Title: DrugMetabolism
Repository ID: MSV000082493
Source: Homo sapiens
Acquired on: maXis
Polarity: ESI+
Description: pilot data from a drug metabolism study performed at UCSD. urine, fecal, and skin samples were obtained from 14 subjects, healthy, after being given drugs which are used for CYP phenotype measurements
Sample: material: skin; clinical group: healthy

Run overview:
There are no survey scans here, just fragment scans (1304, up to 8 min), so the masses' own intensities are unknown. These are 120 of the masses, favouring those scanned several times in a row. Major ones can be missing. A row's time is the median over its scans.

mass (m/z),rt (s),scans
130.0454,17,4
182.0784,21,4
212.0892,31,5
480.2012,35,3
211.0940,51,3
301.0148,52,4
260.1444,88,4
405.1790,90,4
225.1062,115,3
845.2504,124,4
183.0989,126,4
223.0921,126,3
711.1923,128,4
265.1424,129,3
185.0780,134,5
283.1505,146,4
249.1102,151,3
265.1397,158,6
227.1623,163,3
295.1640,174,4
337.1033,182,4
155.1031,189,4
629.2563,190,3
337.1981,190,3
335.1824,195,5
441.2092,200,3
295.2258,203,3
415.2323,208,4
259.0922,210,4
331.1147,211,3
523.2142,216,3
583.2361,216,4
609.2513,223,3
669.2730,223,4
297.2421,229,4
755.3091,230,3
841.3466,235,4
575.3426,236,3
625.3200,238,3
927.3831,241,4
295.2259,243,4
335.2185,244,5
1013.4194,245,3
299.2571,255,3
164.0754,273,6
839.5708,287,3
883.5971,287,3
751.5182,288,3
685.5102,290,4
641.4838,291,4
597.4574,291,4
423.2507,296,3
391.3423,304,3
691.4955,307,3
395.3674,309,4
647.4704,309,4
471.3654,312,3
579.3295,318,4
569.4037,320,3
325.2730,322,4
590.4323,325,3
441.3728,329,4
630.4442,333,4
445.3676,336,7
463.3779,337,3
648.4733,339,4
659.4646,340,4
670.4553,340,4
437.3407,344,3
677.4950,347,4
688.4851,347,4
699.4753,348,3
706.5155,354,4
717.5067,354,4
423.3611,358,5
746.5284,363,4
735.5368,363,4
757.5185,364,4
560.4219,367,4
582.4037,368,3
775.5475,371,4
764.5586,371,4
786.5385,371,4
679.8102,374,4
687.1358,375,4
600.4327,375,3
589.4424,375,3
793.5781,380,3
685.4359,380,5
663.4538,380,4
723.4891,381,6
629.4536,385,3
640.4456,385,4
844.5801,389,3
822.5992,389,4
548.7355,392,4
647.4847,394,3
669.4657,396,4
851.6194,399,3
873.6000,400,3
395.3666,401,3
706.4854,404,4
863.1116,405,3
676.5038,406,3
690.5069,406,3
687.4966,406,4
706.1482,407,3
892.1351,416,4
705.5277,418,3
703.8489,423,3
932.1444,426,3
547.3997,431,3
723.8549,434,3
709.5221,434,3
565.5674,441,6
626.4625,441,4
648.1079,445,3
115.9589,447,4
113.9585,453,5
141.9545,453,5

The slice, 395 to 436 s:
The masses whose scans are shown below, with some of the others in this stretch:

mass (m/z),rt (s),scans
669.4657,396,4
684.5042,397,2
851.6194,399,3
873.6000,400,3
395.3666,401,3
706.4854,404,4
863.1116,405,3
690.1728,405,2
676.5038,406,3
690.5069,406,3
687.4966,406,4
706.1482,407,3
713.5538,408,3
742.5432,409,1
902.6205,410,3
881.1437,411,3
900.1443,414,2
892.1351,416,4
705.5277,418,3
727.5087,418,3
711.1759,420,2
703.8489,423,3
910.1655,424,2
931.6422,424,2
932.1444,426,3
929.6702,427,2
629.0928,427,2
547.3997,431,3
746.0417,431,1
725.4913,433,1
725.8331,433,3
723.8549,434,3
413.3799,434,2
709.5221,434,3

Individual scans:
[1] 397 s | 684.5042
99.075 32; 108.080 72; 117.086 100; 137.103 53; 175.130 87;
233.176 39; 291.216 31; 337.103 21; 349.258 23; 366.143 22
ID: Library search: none. Formula: undetermined. Low-mass fragments fit 108.080 C7H10N+.

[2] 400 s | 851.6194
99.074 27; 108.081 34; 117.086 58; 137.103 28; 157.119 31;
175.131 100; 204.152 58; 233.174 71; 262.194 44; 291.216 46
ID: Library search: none. Formula: undetermined. Low-mass fragments fit 108.081 C7H10N+.

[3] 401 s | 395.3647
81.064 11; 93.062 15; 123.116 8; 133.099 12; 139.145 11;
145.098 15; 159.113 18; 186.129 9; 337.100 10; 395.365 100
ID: Best ion formula, uncertain: C29H47+. A better scan would help confirm this.

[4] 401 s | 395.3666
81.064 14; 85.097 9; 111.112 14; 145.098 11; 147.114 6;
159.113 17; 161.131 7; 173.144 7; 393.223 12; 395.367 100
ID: Best ion formula, uncertain: C29H47+. A better scan would help confirm this.

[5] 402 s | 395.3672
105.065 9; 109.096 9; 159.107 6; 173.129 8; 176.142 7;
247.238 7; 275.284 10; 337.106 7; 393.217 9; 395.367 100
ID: Best ion formula, uncertain: C29H47+. A better scan would help confirm this.

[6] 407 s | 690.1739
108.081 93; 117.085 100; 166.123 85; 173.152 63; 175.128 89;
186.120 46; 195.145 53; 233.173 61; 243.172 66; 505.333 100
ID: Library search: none. Formula: undetermined. Low-mass fragments fit 166.123 C10H16NO+, 108.081 C7H10N+.

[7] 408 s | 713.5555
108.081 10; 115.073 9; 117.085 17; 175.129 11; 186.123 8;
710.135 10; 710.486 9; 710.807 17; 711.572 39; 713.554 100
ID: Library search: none. Formula: undetermined. Low-mass fragments fit 108.081 C7H10N+.

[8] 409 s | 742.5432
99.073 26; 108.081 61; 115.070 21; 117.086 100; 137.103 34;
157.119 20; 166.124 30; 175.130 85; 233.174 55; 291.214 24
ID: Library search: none. Formula: undetermined. Low-mass fragments fit 108.081 C7H10N+.

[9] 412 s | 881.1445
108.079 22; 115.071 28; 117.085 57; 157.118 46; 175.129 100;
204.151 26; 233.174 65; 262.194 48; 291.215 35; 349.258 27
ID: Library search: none. Formula: undetermined.

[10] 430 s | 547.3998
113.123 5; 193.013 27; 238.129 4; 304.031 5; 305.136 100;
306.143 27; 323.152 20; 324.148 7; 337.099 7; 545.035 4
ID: Ion C33H55O6+, likely [M+H]+ of C33H54O6; structure open. Class: Benzene and substituted derivatives.
Annotated peaks:
  305.136 = C17H21O5+
  193.013 = C9H5O5+

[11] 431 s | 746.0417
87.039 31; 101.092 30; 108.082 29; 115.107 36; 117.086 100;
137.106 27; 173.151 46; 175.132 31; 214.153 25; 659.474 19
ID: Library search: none. Formula: undetermined. Low-mass fragments fit 108.082 C7H10N+.

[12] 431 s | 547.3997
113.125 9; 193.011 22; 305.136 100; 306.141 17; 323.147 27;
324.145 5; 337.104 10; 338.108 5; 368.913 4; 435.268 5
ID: Ion C33H55O6+, likely [M+H]+ of C33H54O6; structure open. A better scan would help confirm this.
Annotated peaks:
  435.268 = C25H39O6+
  323.147 = C17H23O6+
  305.136 = C17H21O5+
  193.011 = C9H5O5+
Candidates for C33H54O6 [M+H]+, with the chance of each:
  Tris(2-ethylhexyl)trimellitate, CCCCC(CC)COC(=O)c1ccc(C(=O)OCC(CC)CCCC)c(C(=O)OCC(CC)CCCC)c1 17%
  trioctyl benzene-1,2,4-tricarboxylate, CCCCCCCCOC(=O)c1ccc(C(=O)OCCCCCCCC)c(C(=O)OCCCCCCCC)c1 13%
  something else 70%

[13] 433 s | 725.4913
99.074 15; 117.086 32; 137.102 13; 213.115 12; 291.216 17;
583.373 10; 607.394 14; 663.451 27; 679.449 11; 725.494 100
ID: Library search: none. Formula: undetermined. Losses from the precursor: C2H6O to 679.449.

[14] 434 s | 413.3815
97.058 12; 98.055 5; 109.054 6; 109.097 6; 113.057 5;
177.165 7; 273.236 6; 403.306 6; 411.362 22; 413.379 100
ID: Best ion formula, uncertain: C29H49O+. A better scan would help confirm this.

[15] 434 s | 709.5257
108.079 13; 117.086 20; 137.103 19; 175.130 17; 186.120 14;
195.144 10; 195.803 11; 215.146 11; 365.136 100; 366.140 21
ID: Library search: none. Formula: undetermined.

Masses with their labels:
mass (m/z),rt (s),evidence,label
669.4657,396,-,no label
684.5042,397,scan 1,no label
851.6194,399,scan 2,no label
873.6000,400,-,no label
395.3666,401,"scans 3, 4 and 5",tentatively C29H47+
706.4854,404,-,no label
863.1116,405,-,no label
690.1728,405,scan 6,no label
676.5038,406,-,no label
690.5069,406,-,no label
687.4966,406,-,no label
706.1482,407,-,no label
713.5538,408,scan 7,no label
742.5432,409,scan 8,no label
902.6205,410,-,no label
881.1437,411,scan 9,no label
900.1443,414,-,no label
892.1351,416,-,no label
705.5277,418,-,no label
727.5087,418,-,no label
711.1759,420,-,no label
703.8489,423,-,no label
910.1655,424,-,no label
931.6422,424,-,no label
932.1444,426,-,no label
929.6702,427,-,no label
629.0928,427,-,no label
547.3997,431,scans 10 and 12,probably C33H54O6 [M+H]+
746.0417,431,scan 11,no label
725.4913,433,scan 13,no label
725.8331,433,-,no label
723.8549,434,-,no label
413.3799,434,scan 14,tentatively C29H49O+
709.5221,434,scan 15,no label